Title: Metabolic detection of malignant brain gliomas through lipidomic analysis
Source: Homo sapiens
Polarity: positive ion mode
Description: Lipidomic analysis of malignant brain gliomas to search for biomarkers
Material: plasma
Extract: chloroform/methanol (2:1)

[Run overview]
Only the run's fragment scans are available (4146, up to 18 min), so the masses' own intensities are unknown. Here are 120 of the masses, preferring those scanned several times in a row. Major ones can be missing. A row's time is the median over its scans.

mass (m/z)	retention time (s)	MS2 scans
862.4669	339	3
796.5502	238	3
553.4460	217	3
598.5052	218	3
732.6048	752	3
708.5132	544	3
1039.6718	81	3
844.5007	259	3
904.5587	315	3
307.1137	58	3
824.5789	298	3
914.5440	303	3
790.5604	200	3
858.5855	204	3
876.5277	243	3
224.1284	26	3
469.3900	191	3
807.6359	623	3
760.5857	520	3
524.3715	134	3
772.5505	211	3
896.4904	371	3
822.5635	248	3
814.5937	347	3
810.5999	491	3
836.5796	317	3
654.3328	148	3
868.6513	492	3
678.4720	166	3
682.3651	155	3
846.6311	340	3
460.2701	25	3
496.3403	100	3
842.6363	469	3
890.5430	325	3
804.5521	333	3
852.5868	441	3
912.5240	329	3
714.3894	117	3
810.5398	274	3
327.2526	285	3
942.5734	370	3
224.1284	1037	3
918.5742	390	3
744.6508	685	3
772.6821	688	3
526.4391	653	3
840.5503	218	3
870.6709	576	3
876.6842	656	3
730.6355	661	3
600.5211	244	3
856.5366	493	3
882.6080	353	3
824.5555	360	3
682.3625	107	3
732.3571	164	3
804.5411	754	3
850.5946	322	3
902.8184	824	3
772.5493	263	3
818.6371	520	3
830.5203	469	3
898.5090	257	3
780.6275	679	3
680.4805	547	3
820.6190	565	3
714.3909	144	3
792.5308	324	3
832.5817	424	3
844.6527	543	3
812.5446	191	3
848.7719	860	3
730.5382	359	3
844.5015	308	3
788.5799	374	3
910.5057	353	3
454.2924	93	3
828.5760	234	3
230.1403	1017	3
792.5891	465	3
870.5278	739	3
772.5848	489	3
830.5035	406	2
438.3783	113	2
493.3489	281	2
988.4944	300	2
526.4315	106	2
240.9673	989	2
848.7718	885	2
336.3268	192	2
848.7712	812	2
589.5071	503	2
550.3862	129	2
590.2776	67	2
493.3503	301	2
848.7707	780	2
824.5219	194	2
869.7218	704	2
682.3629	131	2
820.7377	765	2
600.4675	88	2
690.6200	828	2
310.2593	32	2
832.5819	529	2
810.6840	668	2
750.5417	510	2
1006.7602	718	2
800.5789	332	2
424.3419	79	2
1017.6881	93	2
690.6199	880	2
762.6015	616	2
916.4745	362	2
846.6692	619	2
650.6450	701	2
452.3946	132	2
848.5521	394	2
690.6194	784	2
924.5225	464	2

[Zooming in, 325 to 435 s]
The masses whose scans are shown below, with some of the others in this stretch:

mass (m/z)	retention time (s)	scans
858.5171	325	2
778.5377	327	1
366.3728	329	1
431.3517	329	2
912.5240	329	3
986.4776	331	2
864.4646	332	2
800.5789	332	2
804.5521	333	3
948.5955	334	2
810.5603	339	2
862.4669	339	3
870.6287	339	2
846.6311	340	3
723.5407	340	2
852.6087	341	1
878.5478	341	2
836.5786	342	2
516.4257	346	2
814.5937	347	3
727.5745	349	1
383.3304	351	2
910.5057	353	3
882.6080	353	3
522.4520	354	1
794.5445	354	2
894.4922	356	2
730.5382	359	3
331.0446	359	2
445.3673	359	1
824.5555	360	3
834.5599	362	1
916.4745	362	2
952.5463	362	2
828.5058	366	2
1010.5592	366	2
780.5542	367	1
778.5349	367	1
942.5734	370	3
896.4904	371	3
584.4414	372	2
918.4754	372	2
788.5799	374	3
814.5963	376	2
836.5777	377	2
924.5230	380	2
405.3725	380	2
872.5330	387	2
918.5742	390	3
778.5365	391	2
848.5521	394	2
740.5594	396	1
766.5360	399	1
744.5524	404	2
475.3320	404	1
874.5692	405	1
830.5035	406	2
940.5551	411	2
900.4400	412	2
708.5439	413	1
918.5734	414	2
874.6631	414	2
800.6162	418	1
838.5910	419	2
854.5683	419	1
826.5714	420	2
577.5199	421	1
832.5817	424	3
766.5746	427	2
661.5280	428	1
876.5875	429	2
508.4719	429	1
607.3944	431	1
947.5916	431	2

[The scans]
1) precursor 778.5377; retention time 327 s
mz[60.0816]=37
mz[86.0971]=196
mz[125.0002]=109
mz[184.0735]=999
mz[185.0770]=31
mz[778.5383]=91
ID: Ion formula C42H78NNaO8P+; adduct and structure open. Class: Glycerophospholipids. Another ion of the same compound would help confirm this.
Peaks: m/z 86.0971 C5H12N+; m/z 778.5383 C42H78NNaO8P+ precursor

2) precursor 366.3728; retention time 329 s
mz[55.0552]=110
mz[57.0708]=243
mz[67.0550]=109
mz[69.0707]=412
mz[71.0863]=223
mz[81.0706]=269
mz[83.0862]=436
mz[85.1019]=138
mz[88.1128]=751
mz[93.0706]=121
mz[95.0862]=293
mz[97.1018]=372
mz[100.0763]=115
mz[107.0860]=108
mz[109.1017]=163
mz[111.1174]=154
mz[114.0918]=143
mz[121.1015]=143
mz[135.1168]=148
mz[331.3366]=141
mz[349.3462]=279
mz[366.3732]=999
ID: Ion formula C24H48NO+; adduct and structure open.
Peaks: m/z 55.0552 C4H7+; m/z 57.0708 C4H9+; m/z 67.0550 C5H7+; m/z 69.0707 C5H9+; m/z 71.0863 C5H11+; m/z 81.0706 C6H9+; m/z 83.0862 C6H11+; m/z 85.1019 C6H13+; m/z 88.1128 C5H14N+; m/z 93.0706 C7H9+; m/z 95.0862 C7H11+; m/z 97.1018 C7H13+; m/z 100.0763 C5H10NO+; m/z 107.0860 C8H11+; m/z 109.1017 C8H13+; m/z 111.1174 C8H15+; m/z 114.0918 C6H12NO+; m/z 121.1015 C9H13+; m/z 135.1168 C10H15+; m/z 331.3366 C24H43+ loss of H2O + NH3; m/z 349.3462 C24H45O+ loss of NH3; m/z 366.3732 C24H48NO+ precursor

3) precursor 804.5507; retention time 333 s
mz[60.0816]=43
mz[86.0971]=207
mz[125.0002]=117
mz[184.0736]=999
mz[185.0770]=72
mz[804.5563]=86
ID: Likely formula C46H78NO8P ([M+H]+, ion C46H79NO8P+). Class: Glycerophospholipids.
Peaks: m/z 60.0816 C3H10N+; m/z 86.0971 C5H12N+; m/z 125.0002 C2H6O4P+; m/z 804.5563 C46H79NO8P+ precursor

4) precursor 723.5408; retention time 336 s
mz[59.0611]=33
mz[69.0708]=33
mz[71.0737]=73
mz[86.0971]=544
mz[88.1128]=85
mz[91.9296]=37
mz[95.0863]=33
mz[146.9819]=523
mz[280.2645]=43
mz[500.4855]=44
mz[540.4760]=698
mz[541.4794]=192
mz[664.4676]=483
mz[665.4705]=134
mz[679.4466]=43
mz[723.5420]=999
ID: Likely formula C39H77N2O6P ([M+Na]+, ion C39H77N2NaO6P+).
Peaks: m/z 59.0611 C2H7N2+; m/z 69.0708 C5H9+; m/z 86.0971 C5H12N+; m/z 88.1128 C5H14N+; m/z 95.0863 C7H11+; m/z 540.4760 C34H63NNaO2+ loss of C5H14NO4P; m/z 664.4676 C36H68NNaO6P+ loss of C3H9N; m/z 723.5420 C39H77N2NaO6P+ precursor

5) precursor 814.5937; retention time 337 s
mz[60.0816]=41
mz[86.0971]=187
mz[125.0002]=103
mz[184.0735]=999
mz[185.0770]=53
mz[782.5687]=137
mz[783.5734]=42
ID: Neutral losses: CH4O to 782.5687. Small ions: 86.0971 C5H12N+.

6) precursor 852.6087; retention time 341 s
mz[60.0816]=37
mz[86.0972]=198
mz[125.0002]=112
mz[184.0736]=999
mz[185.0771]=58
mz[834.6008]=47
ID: Probably PC 40:5;O, C48H86NO9P, as [M+H]+.
Peaks: m/z 86.0972 C5H12N+; m/z 125.0002 C2H6O4P+; m/z 834.6008 C48H85NO8P+ loss of H2O

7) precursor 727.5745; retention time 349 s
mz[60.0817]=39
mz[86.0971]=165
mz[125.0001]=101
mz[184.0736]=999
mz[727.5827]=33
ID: Level 3: SM 36:3;O2 | C41H79N2O6P | [M+H]+.
Peaks: m/z 86.0971 C5H12N+; m/z 125.0001 C2H6O4P+; m/z 727.5827 C41H80N2O6P+ precursor

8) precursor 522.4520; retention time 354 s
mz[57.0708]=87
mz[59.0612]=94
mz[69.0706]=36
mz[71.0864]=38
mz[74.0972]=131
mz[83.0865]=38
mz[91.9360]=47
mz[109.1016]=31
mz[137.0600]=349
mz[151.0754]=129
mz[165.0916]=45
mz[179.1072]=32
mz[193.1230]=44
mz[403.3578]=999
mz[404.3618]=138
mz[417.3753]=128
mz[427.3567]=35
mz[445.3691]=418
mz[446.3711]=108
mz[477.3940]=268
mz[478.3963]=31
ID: Likely formula C32H56O4 ([M+NH4]+, ion C32H60NO4+).
Peaks: m/z 57.0708 C4H9+; m/z 137.0600 C8H9O2+; m/z 151.0754 C9H11O2+; m/z 165.0916 C10H13O2+; m/z 193.1230 C12H17O2+; m/z 403.3578 C27H47O2+ loss of C5H13NO2; m/z 417.3753 C28H49O2+ loss of C4H11NO2; m/z 445.3691 C29H49O3+; m/z 477.3940 C30H53O4+ loss of C2H7N

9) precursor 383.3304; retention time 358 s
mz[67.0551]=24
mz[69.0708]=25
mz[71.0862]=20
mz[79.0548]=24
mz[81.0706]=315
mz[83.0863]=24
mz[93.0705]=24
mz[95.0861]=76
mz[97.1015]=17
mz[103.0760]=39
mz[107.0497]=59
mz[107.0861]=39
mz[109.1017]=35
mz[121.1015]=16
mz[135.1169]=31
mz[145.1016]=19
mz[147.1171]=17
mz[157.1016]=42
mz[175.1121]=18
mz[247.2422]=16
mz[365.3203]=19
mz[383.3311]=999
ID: Likely formula C27H42O ([M+H]+, ion C27H43O+). Class: Steroids and steroid derivatives.
Structure candidates for C27H42O [M+H]+, most likely first: 0.14 3,5-cholestadien-7-one, CC(C)CCCC(C)C1CCC2C3C(=O)C=C4C=CCCC4(C)C3CCC12C; 0.14 CC(C)CCCC(C)C1CCC2C3=CC=C4CC(=O)CCC4(C)C3CCC21C; 0.72 not listed
Peaks: m/z 67.0551 C5H7+; m/z 69.0708 C5H9+; m/z 71.0862 C5H11+; m/z 79.0548 C6H7+; m/z 81.0706 C6H9+; m/z 83.0863 C6H11+; m/z 93.0705 C7H9+; m/z 95.0861 C7H11+; m/z 97.1015 C7H13+; m/z 107.0497 C7H7O+; m/z 107.0861 C8H11+; m/z 109.1017 C8H13+; m/z 121.1015 C9H13+; m/z 135.1169 C10H15+; m/z 145.1016 C11H13+; m/z 147.1171 C11H15+; m/z 157.1016 C12H13+; m/z 175.1121 C12H15O+; m/z 247.2422 C18H31+ loss of C9H12O; m/z 365.3203 C27H41+ loss of H2O; m/z 383.3311 C27H43O+ precursor

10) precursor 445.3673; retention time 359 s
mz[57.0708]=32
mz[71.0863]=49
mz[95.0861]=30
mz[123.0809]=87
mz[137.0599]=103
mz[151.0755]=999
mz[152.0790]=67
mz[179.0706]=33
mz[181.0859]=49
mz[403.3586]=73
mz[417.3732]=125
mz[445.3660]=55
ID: Ion formula C29H49O3+; adduct and structure open. Class: Prenol lipids.
Structure candidates for C29H48O3 [M+H]+, most likely first: 0.18 CC(=O)Oc1cc(C)c2c(c1)CCC(C)(CCCC(C)CCCC(C)CCCC(C)C)O2; 0.14 Cc1c(C)c2c(c(C=O)c1O)CCC(C)(CCCC(C)CCCC(C)CCCC(C)C)O2; 0.09 CC(=CCC1=C(C)C(=O)C2(C)OC2(C)C1=O)CCCC(C)CCCC(C)CCCC(C)C; 0.09 Cc1c(OC=O)cc2c(c1C)OC(C)(CCCC(C)CCCC(C)CCCC(C)C)CC2; 0.06 Cc1cc2c(c(C)c1OC=O)CCC(C)(CCCC(C)CCCC(C)CCCC(C)C)O2; 0.44 not listed
Peaks: m/z 71.0863 C5H11+; m/z 123.0809 C8H11O+; m/z 137.0599 C8H9O2+; m/z 151.0755 C9H11O2+; m/z 181.0859 C10H13O3+; m/z 403.3586 C27H47O2+ loss of C2H2O; m/z 417.3732 C28H49O2+ loss of CO; m/z 445.3660 C29H49O3+ precursor

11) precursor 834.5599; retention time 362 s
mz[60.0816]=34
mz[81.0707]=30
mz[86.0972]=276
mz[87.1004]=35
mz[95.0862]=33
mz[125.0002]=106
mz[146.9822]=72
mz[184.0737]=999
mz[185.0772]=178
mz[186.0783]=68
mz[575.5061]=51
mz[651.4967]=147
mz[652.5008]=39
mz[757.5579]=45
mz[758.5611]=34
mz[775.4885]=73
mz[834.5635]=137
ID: Ion formula C45H82NNaO9P+; adduct and structure open. Class: Glycerophospholipids. Another ion of the same compound would help confirm this.
Peaks: m/z 86.0972 C5H12N+; m/z 146.9822 C2H5NaO4P+; m/z 775.4885 C42H73NaO9P+ loss of C3H9N; m/z 834.5635 C45H82NNaO9P+ precursor

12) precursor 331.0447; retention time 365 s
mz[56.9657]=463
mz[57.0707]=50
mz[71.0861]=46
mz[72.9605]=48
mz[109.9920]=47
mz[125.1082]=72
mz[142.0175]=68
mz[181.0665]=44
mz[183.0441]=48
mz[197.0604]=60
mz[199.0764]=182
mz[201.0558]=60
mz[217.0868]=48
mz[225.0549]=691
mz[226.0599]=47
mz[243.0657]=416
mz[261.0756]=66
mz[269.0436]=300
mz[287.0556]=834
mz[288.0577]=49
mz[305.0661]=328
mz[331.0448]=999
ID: Neutral losses: CO2 to 287.0556. Small ions: 125.1082 C7H13N2+, 71.0861 C5H11+, 57.0707 C4H9+.

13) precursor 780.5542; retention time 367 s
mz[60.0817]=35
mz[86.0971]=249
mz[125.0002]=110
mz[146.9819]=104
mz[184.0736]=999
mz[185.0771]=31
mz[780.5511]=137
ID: Ion formula C44H79NO8P+; adduct and structure open. Class: Glycerophospholipids.
Peaks: m/z 86.0971 C5H12N+; m/z 125.0002 C2H6O4P+; m/z 780.5511 C44H79NO8P+ precursor

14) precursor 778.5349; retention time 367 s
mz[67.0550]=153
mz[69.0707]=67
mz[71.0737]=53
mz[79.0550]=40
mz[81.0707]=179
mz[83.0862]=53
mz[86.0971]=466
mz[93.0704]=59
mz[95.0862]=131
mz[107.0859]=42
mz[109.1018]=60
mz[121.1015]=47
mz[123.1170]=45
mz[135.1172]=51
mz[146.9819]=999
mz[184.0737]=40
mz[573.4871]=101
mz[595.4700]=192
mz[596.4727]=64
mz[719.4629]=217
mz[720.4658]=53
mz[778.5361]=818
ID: Likely formula C42H78NO8P ([M+Na]+, ion C42H78NNaO8P+). Class: Glycerophospholipids.
Peaks: m/z 67.0550 C5H7+; m/z 69.0707 C5H9+; m/z 81.0707 C6H9+; m/z 83.0862 C6H11+; m/z 86.0971 C5H12N+; m/z 93.0704 C7H9+; m/z 95.0862 C7H11+; m/z 107.0859 C8H11+; m/z 109.1018 C8H13+; m/z 121.1015 C9H13+; m/z 123.1170 C9H15+; m/z 135.1172 C10H15+; m/z 146.9819 C2H5NaO4P+; m/z 719.4629 C39H69NaO8P+ loss of C3H9N; m/z 778.5361 C42H78NNaO8P+ precursor

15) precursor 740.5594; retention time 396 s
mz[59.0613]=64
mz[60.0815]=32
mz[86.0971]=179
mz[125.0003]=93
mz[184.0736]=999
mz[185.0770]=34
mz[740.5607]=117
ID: Level 3: PC O-34:4 | C42H78NO7P | [M+H]+.
Peaks: m/z 86.0971 C5H12N+; m/z 125.0003 C2H6O4P+; m/z 740.5607 C42H79NO7P+ precursor

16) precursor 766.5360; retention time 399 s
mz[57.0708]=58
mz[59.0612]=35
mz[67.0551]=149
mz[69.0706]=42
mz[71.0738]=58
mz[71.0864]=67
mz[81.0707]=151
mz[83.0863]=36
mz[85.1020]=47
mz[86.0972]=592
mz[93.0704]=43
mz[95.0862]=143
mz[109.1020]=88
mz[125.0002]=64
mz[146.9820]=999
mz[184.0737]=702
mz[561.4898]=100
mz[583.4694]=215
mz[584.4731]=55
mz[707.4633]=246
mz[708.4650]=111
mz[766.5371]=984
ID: Likely formula C41H78NO8P ([M+Na]+, ion C41H78NNaO8P+). Class: Glycerophospholipids.
Peaks: m/z 57.0708 C4H9+; m/z 67.0551 C5H7+; m/z 69.0706 C5H9+; m/z 71.0864 C5H11+; m/z 81.0707 C6H9+; m/z 85.1020 C6H13+; m/z 86.0972 C5H12N+; m/z 93.0704 C7H9+; m/z 95.0862 C7H11+; m/z 109.1020 C8H13+; m/z 146.9820 C2H5NaO4P+; m/z 707.4633 C38H69NaO8P+ loss of C3H9N; m/z 766.5371 C41H78NNaO8P+ precursor

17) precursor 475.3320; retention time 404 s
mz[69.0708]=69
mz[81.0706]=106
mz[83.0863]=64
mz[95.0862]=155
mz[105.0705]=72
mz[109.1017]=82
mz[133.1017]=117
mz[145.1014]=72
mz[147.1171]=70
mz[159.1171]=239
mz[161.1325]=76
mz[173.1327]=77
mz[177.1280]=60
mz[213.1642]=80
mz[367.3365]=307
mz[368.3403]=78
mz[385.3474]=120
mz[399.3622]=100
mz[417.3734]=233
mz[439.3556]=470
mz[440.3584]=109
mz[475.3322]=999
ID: Likely formula C28H49ClO2 ([M+Na]+, ion C28H49ClNaO2+). Class: Steroids and steroid derivatives.
Peaks: m/z 69.0708 C5H9+; m/z 81.0706 C6H9+; m/z 83.0863 C6H11+; m/z 95.0862 C7H11+; m/z 105.0705 C8H9+; m/z 109.1017 C8H13+; m/z 133.1017 C10H13+; m/z 145.1014 C11H13+; m/z 147.1171 C11H15+; m/z 159.1171 C12H15+; m/z 161.1325 C12H17+; m/z 173.1327 C13H17+; m/z 177.1280 C12H17O+; m/z 213.1642 C16H21+; m/z 417.3734 C28H49O2+ loss of ClNa; m/z 439.3556 C28H48NaO2+ loss of HCl; m/z 475.3322 C28H49ClNaO2+ precursor

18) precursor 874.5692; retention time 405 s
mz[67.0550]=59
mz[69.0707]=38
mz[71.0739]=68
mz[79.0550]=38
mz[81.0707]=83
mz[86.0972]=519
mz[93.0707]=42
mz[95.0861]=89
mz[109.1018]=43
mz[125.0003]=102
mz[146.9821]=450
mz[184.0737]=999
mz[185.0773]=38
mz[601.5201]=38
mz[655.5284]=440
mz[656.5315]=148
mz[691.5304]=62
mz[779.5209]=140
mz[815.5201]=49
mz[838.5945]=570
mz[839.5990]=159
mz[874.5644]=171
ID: Neutral losses: HCl to 838.5945. Small ions: 95.0861 C7H11+, 86.0972 C5H12N+, 81.0707 C6H9+, 67.0550 C5H7+.

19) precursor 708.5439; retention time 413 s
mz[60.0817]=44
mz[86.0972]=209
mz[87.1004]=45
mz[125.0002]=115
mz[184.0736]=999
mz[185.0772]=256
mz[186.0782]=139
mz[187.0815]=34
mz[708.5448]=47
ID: Probably PC 30:0, C38H76NO8P, as [M+H]+. What was isolated is the M+2 isotope of that ion.

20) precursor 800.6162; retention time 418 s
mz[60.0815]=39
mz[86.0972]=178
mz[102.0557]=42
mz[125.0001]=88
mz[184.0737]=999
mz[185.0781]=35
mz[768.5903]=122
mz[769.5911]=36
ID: Likely formula C45H86NO8P ([M+H]+, ion C45H87NO8P+). Class: Glycerophospholipids.
Peaks: m/z 86.0972 C5H12N+; m/z 102.0557 C4H8NO2+; m/z 125.0001 C2H6O4P+; m/z 768.5903 C44H83NO7P+ loss of CH4O

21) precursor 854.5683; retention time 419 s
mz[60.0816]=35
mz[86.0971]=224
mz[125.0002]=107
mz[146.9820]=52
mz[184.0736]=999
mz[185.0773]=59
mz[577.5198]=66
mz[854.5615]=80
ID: Ion formula C48H82NNaO8P+; adduct and structure open. Class: Glycerophospholipids. Another ion of the same compound would help confirm this.
Peaks: m/z 86.0971 C5H12N+; m/z 146.9820 C2H5NaO4P+; m/z 854.5615 C48H82NNaO8P+ precursor

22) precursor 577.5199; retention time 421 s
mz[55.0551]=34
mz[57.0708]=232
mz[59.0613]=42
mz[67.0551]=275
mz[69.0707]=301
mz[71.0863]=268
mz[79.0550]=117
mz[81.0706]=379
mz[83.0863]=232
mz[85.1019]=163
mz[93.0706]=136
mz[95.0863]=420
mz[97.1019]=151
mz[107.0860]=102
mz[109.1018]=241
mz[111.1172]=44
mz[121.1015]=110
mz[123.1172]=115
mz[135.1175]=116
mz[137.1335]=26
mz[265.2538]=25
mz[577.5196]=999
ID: Ion formula probably C37H69O4+.
Peaks: m/z 55.0551 C4H7+; m/z 57.0708 C4H9+; m/z 67.0551 C5H7+; m/z 69.0707 C5H9+; m/z 71.0863 C5H11+; m/z 79.0550 C6H7+; m/z 81.0706 C6H9+; m/z 83.0863 C6H11+; m/z 85.1019 C6H13+; m/z 93.0706 C7H9+; m/z 95.0863 C7H11+; m/z 97.1019 C7H13+; m/z 107.0860 C8H11+; m/z 109.1018 C8H13+; m/z 111.1172 C8H15+; m/z 121.1015 C9H13+; m/z 123.1172 C9H15+; m/z 135.1175 C10H15+; m/z 137.1335 C10H17+; m/z 265.2538 C18H33O+; m/z 577.5196 C37H69O4+ precursor

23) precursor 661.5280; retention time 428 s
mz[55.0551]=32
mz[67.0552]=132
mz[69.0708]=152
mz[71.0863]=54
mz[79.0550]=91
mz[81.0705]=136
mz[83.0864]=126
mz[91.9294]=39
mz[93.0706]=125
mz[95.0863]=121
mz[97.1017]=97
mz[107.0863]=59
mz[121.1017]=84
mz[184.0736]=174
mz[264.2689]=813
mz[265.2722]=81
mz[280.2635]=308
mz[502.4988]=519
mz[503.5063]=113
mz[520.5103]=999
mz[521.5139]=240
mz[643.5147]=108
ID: Ion formula C36H74N2O6P+; adduct and structure open.
Peaks: m/z 67.0552 C5H7+; m/z 69.0708 C5H9+; m/z 71.0863 C5H11+; m/z 79.0550 C6H7+; m/z 81.0705 C6H9+; m/z 83.0864 C6H11+; m/z 93.0706 C7H9+; m/z 95.0863 C7H11+; m/z 97.1017 C7H13+; m/z 107.0863 C8H11+; m/z 121.1017 C9H13+; m/z 264.2689 C18H34N+; m/z 280.2635 C18H34NO+; m/z 502.4988 C34H64NO+; m/z 520.5103 C34H66NO2+ loss of C2H8NO4P

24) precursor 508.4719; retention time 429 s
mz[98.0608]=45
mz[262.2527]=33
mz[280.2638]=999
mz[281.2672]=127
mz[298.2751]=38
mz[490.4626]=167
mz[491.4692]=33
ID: Ion formula C32H62NO3+; adduct and structure open.
Peaks: m/z 98.0608 C5H8NO+; m/z 280.2638 C18H34NO+; m/z 490.4626 C32H60NO2+ loss of H2O

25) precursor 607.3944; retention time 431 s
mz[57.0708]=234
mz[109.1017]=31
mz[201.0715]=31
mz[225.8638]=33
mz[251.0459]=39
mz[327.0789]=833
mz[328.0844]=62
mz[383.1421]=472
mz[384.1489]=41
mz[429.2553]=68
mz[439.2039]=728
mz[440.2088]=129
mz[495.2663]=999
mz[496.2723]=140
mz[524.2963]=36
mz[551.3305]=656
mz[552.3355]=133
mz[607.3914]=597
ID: Likely formula C38H55O4P ([M+H]+, ion C38H56O4P+). Class: Organic phosphoric acids and derivatives.
Structure candidates for C38H55O4P [M+H]+, most likely first: 0.15 CC(C)(C)c1ccc(OP(=O)(Oc2ccc(C(C)(C)C)cc2C(C)(C)C)Oc2ccc(C(C)(C)C)cc2C(C)(C)C)cc1 (in silico); 0.14 (2-tert-butylphenyl) bis(2,4-ditert-butylphenyl) phosphate, CC(C)(C)c1ccc(OP(=O)(Oc2ccccc2C(C)(C)C)Oc2ccc(C(C)(C)C)cc2C(C)(C)C)c(C(C)(C)C)c1; 0.71 not listed
Peaks: m/z 57.0708 C4H9+; m/z 327.0789 C18H16O4P+; m/z 383.1421 C22H24O4P+; m/z 429.2553 C26H38O3P+ loss of C12H18O; m/z 439.2039 C26H32O4P+ loss of C12H24; m/z 495.2663 C30H40O4P+ loss of C8H16; m/z 551.3305 C34H48O4P+ loss of C4H8; m/z 607.3914 C38H56O4P+ precursor

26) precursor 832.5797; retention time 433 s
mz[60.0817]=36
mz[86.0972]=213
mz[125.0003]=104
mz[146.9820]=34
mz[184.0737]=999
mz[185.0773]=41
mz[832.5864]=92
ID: Lipid PC 40:7 (C48H82NO8P, [M+H]+); chains and positions are not fixed.
Peaks: m/z 86.0972 C5H12N+; m/z 125.0003 C2H6O4P+; m/z 832.5864 C48H83NO8P+ precursor

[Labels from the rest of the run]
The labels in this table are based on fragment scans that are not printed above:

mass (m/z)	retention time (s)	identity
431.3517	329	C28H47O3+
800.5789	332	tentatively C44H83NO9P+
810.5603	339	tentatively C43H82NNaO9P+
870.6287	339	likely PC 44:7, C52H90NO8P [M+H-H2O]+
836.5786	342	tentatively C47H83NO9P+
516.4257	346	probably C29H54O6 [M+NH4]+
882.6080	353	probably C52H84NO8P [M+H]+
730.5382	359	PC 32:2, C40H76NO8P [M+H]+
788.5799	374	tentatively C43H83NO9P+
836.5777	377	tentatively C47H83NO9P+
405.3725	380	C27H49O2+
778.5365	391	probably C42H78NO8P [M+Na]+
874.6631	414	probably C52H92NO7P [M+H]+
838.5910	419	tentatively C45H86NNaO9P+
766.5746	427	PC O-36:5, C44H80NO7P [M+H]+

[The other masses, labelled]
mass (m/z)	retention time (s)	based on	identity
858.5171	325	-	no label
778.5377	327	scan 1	probably C42H78NNaO8P+
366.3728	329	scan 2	C24H48NO+
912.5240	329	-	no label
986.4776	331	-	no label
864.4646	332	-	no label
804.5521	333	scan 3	probably C46H78NO8P [M+H]+
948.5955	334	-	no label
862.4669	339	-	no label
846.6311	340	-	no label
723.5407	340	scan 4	probably C39H77N2O6P [M+Na]+
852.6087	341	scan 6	likely PC 40:5;O, C48H86NO9P [M+H]+
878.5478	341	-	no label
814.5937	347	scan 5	no label
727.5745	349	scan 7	SM 36:3;O2, C41H79N2O6P [M+H]+
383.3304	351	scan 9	probably C27H42O [M+H]+
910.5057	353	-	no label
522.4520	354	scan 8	probably C32H56O4 [M+NH4]+
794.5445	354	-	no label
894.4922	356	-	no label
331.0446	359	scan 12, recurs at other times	no label (perhaps background, or a peak's tail)
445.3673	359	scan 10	C29H49O3+
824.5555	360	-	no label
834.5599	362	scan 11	probably C45H82NNaO9P+
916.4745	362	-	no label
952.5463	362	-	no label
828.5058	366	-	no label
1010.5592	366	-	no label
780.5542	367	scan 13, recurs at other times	C44H79NO8P+ (perhaps background, or a peak's tail)
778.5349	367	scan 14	probably C42H78NO8P [M+Na]+
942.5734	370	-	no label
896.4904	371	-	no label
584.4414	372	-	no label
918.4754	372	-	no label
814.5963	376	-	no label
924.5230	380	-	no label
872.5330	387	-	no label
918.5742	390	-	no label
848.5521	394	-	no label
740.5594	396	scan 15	PC O-34:4, C42H78NO7P [M+H]+
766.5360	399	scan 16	probably C41H78NO8P [M+Na]+
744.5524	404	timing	probably [M+H]+ of the molecule that gives 766.5360 (C41H78NO8P)
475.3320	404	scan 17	probably C28H49ClO2 [M+Na]+
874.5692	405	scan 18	no label
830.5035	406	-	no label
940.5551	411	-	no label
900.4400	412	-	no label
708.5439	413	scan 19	perhaps an isotope peak of C38H77NO8P+
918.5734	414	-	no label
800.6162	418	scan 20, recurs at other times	probably C45H86NO8P [M+H]+ (perhaps background, or a peak's tail)
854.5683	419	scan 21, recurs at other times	probably C48H82NNaO8P+ (perhaps background, or a peak's tail)
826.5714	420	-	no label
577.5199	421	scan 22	tentatively C37H69O4+
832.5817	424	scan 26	PC 40:7, C48H82NO8P [M+H]+
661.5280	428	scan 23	C36H74N2O6P+
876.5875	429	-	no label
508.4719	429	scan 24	C32H62NO3+
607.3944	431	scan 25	probably C38H55O4P [M+H]+
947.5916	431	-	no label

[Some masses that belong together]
- At 399 s, 2 masses probably come from one molecule, C41H78NO8P: 766.5360 [M+Na]+ and 744.5524 [M+H]+.